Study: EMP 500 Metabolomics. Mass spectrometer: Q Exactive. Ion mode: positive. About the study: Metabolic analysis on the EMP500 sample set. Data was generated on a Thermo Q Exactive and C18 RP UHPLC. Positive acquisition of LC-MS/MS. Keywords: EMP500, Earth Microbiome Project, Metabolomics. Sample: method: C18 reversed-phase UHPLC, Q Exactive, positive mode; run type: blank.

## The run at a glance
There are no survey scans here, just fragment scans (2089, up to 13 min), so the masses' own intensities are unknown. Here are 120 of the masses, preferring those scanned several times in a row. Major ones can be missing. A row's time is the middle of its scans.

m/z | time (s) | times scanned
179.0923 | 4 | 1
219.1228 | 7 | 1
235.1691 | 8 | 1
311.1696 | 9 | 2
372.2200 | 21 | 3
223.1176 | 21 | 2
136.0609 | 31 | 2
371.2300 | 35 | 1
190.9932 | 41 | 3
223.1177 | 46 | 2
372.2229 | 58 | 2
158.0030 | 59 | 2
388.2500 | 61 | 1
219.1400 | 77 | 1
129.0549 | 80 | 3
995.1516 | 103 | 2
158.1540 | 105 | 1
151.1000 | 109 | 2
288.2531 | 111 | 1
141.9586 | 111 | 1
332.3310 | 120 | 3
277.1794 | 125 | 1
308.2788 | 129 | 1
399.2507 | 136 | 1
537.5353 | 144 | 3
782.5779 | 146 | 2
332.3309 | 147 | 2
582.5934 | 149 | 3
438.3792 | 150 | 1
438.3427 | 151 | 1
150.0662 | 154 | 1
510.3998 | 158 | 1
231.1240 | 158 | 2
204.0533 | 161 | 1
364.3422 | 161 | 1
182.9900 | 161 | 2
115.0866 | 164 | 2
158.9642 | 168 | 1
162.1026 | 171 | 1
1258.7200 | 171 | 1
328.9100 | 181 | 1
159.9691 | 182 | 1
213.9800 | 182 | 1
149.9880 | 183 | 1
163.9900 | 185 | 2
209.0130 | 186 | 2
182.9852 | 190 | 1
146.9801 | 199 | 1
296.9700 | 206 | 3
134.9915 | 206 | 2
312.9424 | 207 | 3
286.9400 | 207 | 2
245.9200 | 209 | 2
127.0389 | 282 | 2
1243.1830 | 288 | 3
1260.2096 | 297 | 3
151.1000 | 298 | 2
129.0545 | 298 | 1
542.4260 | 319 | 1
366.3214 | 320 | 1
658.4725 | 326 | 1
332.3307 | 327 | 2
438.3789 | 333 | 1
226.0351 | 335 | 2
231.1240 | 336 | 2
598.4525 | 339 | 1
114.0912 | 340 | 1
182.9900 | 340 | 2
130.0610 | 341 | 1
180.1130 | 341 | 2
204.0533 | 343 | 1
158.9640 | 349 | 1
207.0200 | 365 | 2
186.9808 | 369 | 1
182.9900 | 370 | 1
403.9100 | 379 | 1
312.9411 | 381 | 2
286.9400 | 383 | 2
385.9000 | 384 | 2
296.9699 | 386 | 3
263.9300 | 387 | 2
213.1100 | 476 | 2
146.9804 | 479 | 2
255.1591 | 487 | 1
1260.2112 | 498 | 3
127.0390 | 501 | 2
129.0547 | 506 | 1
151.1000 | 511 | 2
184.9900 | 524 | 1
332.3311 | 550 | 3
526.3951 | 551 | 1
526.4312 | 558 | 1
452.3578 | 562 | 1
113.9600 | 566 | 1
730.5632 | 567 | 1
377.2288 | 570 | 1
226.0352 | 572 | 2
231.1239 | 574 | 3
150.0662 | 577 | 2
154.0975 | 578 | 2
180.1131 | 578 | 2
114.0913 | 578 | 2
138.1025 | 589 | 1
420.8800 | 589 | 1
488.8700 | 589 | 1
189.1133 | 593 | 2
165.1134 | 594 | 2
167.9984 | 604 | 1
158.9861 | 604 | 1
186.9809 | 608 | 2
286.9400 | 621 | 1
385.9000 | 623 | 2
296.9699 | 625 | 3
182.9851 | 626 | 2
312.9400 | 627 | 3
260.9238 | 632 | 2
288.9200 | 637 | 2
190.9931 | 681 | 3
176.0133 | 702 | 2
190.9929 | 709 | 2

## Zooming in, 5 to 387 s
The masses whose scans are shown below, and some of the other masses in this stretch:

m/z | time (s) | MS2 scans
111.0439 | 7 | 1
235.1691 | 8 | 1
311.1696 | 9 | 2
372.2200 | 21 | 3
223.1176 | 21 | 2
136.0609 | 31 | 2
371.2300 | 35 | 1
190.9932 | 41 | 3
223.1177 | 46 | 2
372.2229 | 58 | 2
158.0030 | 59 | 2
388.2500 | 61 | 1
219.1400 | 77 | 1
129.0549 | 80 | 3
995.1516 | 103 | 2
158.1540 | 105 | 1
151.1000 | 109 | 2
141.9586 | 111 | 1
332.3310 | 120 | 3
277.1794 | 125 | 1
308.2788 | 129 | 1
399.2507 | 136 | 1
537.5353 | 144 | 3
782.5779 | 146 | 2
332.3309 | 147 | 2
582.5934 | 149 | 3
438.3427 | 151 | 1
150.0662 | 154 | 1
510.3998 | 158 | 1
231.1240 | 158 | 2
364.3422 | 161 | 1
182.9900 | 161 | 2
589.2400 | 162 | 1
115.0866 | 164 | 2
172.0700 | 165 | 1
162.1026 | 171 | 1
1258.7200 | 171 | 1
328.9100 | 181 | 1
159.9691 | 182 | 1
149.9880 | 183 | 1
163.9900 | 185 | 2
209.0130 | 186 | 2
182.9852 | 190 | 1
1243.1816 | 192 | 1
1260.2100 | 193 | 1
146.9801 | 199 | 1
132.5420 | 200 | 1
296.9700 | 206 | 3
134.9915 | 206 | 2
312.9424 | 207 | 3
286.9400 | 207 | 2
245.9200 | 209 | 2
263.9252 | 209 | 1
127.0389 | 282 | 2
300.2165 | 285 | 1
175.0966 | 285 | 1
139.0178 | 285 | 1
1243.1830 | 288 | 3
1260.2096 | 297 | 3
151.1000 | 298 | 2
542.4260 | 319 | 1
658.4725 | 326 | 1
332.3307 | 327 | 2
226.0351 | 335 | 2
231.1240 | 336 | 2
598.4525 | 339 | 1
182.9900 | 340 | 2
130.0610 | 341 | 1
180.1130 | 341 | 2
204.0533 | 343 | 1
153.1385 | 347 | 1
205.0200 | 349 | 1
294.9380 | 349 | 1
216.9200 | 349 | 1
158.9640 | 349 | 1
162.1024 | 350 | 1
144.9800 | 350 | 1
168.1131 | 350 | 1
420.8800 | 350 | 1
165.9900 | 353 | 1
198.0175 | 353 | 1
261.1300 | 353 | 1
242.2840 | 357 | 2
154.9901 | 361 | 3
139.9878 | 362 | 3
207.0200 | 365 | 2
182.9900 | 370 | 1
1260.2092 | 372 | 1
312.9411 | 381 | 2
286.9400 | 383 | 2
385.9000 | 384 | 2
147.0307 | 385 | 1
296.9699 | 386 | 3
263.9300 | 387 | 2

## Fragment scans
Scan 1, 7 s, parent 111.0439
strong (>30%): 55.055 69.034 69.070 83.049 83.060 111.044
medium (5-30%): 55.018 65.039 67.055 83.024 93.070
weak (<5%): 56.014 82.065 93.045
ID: Ion formula C6H7O2+; adduct and structure open. May be an in-source fragment.
Fragment ions:
- 55.018 C3H3O+
- 55.055 C4H7+
- 65.039 C5H5+
- 67.055 C5H7+
- 69.034 C4H5O+
- 83.049 C5H7O+
- 111.044 C6H7O2+ precursor

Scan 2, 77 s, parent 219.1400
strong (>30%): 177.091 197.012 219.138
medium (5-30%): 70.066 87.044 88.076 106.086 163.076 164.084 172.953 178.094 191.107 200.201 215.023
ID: Small ions: 87.044 C4H7O2+.

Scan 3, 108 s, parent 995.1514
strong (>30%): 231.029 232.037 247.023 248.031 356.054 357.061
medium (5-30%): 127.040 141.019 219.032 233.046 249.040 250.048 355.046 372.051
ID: Tentative composition C48H35O24+.
Fragment ions:
- 127.040 C6H7O3+
- 141.019 C6H5O4+
- 231.029 C12H7O5+
- 232.037 C12H8O5+•
- 233.046 C12H9O5+
- 247.023 C12H7O6+
- 248.031 C12H8O6+•
- 249.040 C12H9O6+
- 250.048 C12H10O6+•
- 355.046 C18H11O8+
- 356.054 C18H12O8+•
- 357.061 C18H13O8+

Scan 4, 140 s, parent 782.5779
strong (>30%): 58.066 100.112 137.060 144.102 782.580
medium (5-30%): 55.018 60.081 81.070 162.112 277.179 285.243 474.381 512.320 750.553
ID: Losses from the precursor: CH4O to 750.553. Small ions: 100.112 C6H14N+, 81.070 C6H9+, 60.081 C3H10N+, 58.066 C3H8N+, 55.018 C3H3O+.

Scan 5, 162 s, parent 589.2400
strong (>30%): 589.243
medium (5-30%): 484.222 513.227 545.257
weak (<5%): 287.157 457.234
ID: Formula candidates: C27H42O12P+, score 0.18.

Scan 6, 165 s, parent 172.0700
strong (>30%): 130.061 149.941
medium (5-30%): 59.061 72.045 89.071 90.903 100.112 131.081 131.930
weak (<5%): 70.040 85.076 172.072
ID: C6H10N3O3+; most likely C6H9N3O3 as [M+H]+. No structure assigned.
Fragment ions:
- 59.061 C2H7N2+
- 72.045 C3H6NO+
- 89.071 C3H9N2O+
- 130.061 C4H8N3O2+
- 172.072 C6H10N3O3+ precursor

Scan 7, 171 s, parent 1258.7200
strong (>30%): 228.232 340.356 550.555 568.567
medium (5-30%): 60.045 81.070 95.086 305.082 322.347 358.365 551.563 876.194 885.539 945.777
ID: Small ions: 95.086 C7H11+, 81.070 C6H9+, 60.045 C2H6NO+.

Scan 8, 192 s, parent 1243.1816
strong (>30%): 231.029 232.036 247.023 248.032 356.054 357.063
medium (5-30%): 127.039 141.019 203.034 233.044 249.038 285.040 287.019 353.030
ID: C60H43O30+; most likely C60H42O30 as [M+H]+. No structure assigned.
Fragment ions:
- 127.039 C6H7O3+
- 141.019 C6H5O4+
- 203.034 C11H7O4+
- 231.029 C12H7O5+
- 232.036 C12H8O5+•
- 233.044 C12H9O5+
- 247.023 C12H7O6+
- 248.032 C12H8O6+•
- 285.040 C15H9O6+
- 356.054 C18H12O8+•

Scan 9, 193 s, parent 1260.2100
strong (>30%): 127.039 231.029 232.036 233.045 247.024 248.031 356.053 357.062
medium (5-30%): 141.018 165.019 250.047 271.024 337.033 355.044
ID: Appears at about the same time as scan 8, and together they fit one molecule, C60H42O30, as [M+H]+ there and [M+NH4]+ here. That would make the ion C60H46NO30+.
Fragment ions:
- 127.039 C6H7O3+
- 141.018 C6H5O4+
- 165.019 C8H5O4+
- 231.029 C12H7O5+
- 232.036 C12H8O5+•
- 233.045 C12H9O5+
- 247.024 C12H7O6+
- 248.031 C12H8O6+•
- 250.047 C12H10O6+•
- 355.044 C18H11O8+
- 356.053 C18H12O8+•
- 357.062 C18H13O8+

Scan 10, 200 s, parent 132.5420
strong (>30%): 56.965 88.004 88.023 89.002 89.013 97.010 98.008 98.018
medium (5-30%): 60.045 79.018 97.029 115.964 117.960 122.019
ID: No confident match or formula.

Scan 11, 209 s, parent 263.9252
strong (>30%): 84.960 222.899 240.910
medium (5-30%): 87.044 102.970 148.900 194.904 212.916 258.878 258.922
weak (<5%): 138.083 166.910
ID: Likely inorganic or metal-containing ion.

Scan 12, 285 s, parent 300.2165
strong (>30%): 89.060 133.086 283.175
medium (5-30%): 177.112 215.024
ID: Tentative composition C16H30NO4+. This spectrum alone may not be enough to confirm it.

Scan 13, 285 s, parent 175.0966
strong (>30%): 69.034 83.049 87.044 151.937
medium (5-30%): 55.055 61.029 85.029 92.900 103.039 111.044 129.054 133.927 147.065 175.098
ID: Tentative composition C8H15O4+. A better scan would help confirm this.
Possible structures for C8H14O4 [M+H]+ (probability):
- Fructone, CCOC(=O)CC1(C)OCCO1, p=28%
- propyl 1,4-dioxane-2-carboxylate, CCCOC(=O)C1COCCO1, p=11%
- propan-2-yl 1,4-dioxane-2-carboxylate, CC(C)OC(=O)C1COCCO1, p=3%
- something else, p=58%
Fragment ions:
- 55.055 C4H7+
- 61.029 C2H5O2+
- 69.034 C4H5O+
- 83.049 C5H7O+
- 85.029 C4H5O2+
- 87.044 C4H7O2+
- 103.039 C4H7O3+
- 111.044 C6H7O2+
- 129.054 C6H9O3+
- 147.065 C6H11O4+
- 175.098 C8H15O4+ precursor

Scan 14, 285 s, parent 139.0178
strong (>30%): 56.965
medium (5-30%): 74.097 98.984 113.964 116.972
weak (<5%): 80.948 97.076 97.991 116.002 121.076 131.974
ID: Likely inorganic or metal-containing ion.

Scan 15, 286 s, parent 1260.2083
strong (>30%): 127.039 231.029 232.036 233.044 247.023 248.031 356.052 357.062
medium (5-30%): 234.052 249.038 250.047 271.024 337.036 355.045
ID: Tentative composition C60H46NO30+.
Fragment ions:
- 127.039 C6H7O3+
- 231.029 C12H7O5+
- 232.036 C12H8O5+•
- 233.044 C12H9O5+
- 247.023 C12H7O6+
- 248.031 C12H8O6+•
- 249.038 C12H9O6+
- 250.047 C12H10O6+•
- 355.045 C18H11O8+
- 357.062 C18H13O8+

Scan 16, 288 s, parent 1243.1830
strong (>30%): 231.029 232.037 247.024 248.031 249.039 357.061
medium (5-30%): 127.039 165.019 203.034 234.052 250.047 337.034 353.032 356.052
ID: C60H43O30+; most likely C60H42O30 as [M+H]+. No structure assigned.
Fragment ions:
- 127.039 C6H7O3+
- 165.019 C8H5O4+
- 203.034 C11H7O4+
- 231.029 C12H7O5+
- 232.037 C12H8O5+•
- 234.052 C12H10O5+•
- 247.024 C12H7O6+
- 248.031 C12H8O6+•
- 249.039 C12H9O6+
- 250.047 C12H10O6+•
- 356.052 C18H12O8+•
- 357.061 C18H13O8+

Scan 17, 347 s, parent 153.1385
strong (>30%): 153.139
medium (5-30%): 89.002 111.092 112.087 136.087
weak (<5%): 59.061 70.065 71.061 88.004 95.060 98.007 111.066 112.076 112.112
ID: Tentative composition C9H17N2+. A better scan would help confirm this.

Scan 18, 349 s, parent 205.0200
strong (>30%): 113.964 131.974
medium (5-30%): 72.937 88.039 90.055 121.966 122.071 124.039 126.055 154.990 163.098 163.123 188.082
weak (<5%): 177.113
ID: Probably not a sample metabolite as such: iron adduct ion, FeC4H13N4S+.

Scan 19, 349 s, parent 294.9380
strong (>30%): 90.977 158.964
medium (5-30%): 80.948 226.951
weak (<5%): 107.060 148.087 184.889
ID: Likely salt cluster ion.

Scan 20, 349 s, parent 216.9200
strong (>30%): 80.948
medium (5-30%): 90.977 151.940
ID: Likely inorganic or metal-containing ion.

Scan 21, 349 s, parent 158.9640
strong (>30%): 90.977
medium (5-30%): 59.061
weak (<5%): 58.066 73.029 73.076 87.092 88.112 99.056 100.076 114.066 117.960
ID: Likely salt cluster ion. A better scan would help confirm this.

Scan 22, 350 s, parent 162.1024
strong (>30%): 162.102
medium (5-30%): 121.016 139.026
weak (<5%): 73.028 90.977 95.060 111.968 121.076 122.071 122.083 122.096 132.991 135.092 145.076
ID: Tentative composition C9H12N3+. This spectrum alone may not be enough to confirm it.

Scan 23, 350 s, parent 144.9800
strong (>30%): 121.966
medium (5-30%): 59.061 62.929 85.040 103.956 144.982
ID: No confident match or formula.

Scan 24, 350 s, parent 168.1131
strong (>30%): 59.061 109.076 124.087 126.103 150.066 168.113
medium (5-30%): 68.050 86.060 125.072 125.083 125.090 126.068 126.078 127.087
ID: Tentative composition C8H14N3O+.
Fragment ions:
- 59.061 C2H7N2+
- 68.050 C4H6N+
- 86.060 C4H8NO+
- 109.076 C6H9N2+
- 124.087 C6H10N3+
- 126.103 C6H12N3+
- 127.087 C6H11N2O+
- 168.113 C8H14N3O+ precursor

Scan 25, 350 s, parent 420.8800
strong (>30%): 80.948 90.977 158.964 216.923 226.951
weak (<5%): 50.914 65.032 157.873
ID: Likely inorganic or metal-containing ion.

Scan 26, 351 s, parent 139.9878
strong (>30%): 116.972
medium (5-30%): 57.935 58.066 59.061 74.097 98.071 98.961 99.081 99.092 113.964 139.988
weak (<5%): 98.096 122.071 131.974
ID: Probably not a sample metabolite as such: nickel adduct ion, NiC4H6N2+.

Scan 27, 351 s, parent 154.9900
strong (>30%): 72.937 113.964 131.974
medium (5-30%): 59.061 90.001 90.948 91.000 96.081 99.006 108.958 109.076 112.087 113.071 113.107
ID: Likely inorganic or metal-containing ion.

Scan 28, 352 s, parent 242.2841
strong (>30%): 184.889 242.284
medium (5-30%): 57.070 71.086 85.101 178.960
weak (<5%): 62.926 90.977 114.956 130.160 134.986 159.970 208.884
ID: Ion formula C16H36N+; adduct and structure open.
Fragment ions:
- 57.070 C4H9+
- 71.086 C5H11+
- 85.101 C6H13+
- 130.160 C8H20N+
- 242.284 C16H36N+ precursor

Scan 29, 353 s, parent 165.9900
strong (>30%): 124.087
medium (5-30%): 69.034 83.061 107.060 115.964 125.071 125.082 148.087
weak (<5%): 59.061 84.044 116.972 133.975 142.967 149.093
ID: Not annotated.

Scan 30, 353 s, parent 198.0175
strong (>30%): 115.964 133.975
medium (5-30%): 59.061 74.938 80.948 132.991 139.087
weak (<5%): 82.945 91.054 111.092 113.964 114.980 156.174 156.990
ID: Likely inorganic or metal-containing ion.

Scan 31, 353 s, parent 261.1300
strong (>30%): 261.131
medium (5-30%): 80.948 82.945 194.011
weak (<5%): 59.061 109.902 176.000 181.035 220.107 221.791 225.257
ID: Tentative composition C10H22NaO6+. Another ion of the same compound would help confirm this.

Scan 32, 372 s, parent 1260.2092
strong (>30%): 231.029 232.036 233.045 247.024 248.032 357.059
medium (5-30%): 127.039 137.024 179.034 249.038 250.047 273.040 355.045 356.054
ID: Tentative composition C60H46NO30+.
Fragment ions:
- 127.039 C6H7O3+
- 137.024 C7H5O3+
- 179.034 C9H7O4+
- 231.029 C12H7O5+
- 232.036 C12H8O5+•
- 233.045 C12H9O5+
- 247.024 C12H7O6+
- 248.032 C12H8O6+•
- 250.047 C12H10O6+•
- 273.040 C14H9O6+
- 355.045 C18H11O8+

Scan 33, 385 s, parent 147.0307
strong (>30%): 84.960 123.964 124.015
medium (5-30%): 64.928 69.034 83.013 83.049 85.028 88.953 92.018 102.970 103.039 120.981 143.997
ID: Small ions: 103.039 C4H7O3+, 85.028 C4H5O2+, 83.013 C4H3O2+, 69.034 C4H5O+.

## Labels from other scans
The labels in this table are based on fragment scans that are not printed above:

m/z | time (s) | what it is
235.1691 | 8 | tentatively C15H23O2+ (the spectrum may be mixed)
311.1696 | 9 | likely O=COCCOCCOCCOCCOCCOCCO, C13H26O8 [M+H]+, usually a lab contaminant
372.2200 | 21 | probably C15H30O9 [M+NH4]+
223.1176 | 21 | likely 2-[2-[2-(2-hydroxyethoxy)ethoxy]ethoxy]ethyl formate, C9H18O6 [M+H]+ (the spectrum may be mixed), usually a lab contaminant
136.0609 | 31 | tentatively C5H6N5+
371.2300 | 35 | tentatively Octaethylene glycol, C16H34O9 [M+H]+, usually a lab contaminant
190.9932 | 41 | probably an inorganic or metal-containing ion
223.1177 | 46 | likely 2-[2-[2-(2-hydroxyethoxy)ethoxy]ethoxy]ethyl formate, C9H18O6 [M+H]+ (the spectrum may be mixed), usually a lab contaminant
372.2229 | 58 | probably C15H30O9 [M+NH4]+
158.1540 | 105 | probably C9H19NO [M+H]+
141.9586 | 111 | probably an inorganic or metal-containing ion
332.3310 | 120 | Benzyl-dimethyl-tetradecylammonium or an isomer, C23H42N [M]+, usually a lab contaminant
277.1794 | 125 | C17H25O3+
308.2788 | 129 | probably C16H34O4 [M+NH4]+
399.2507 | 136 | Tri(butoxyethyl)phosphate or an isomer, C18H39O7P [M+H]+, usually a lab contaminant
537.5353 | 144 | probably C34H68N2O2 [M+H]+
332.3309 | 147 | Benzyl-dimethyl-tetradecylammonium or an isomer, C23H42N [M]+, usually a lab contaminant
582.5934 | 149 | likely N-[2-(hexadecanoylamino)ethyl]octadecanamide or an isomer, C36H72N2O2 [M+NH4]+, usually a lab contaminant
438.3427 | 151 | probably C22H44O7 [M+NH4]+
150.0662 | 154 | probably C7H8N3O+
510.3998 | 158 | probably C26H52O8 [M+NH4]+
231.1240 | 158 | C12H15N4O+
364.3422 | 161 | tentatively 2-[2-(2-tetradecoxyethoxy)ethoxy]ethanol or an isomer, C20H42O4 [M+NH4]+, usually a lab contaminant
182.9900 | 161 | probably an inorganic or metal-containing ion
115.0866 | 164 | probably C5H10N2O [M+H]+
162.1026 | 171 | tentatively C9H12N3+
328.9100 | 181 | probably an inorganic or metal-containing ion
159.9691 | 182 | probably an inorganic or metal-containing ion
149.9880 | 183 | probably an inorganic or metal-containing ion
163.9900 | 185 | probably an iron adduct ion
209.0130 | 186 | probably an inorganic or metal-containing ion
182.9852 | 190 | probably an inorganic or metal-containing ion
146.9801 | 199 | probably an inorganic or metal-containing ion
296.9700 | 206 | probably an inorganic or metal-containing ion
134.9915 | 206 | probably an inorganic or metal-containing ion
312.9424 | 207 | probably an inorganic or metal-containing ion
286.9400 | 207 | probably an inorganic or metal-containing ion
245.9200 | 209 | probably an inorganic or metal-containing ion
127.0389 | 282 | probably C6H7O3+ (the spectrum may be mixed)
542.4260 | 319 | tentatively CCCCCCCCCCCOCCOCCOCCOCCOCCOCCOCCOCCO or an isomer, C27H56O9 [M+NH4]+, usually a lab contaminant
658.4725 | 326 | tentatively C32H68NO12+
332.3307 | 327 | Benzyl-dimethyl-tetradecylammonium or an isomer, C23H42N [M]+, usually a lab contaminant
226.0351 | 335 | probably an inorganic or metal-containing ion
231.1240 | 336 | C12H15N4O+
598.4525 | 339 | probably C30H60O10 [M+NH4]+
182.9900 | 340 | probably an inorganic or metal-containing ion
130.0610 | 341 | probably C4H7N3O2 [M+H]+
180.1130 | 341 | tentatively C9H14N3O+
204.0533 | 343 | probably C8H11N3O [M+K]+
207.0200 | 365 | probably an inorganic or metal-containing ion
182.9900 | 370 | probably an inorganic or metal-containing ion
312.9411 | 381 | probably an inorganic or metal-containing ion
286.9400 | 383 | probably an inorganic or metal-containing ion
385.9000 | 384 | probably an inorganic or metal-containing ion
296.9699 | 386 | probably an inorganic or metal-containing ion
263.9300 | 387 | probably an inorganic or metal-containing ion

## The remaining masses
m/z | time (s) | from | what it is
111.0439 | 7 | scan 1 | C6H7O2+
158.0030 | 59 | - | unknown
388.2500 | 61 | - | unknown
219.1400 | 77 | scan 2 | unknown
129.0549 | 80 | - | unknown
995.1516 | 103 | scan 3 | tentatively C48H35O24+
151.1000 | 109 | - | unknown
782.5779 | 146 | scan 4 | unknown
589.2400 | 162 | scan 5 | unknown
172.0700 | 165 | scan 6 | probably C6H9N3O3 [M+H]+
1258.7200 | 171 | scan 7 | unknown
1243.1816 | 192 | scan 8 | probably C60H42O30 [M+H]+
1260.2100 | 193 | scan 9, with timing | probably [M+NH4]+ of the molecule that gives 1243.1816 (C60H42O30)
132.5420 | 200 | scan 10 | unknown
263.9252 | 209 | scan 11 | probably an inorganic or metal-containing ion
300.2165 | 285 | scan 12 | tentatively C16H30NO4+
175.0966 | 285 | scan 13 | tentatively C8H15O4+
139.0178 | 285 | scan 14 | probably an inorganic or metal-containing ion
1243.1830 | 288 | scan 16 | probably C60H42O30 [M+H]+
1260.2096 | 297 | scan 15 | tentatively C60H46NO30+
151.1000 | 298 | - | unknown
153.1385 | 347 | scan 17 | tentatively C9H17N2+
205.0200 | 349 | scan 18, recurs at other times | probably an iron adduct ion (perhaps background, or a peak's tail)
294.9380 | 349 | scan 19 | probably a salt cluster ion
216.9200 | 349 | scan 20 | probably an inorganic or metal-containing ion
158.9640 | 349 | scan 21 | probably a salt cluster ion
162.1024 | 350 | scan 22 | tentatively C9H12N3+
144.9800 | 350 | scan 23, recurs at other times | unknown (perhaps background, or a peak's tail)
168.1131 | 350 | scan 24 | tentatively C8H14N3O+
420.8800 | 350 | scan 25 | probably an inorganic or metal-containing ion
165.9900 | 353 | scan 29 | unknown
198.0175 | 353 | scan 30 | probably an inorganic or metal-containing ion
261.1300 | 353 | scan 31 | tentatively C10H22NaO6+
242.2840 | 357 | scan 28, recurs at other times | C16H36N+ (perhaps background, or a peak's tail)
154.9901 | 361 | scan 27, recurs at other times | probably an inorganic or metal-containing ion (perhaps background, or a peak's tail)
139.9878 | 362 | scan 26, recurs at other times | probably a nickel adduct ion (perhaps background, or a peak's tail)
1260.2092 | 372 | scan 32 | tentatively C60H46NO30+
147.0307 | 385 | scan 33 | unknown

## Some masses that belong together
- At 192 s, 2 masses probably come from one molecule, C60H42O30: 1243.1816 [M+H]+ and 1260.2100 [M+NH4]+.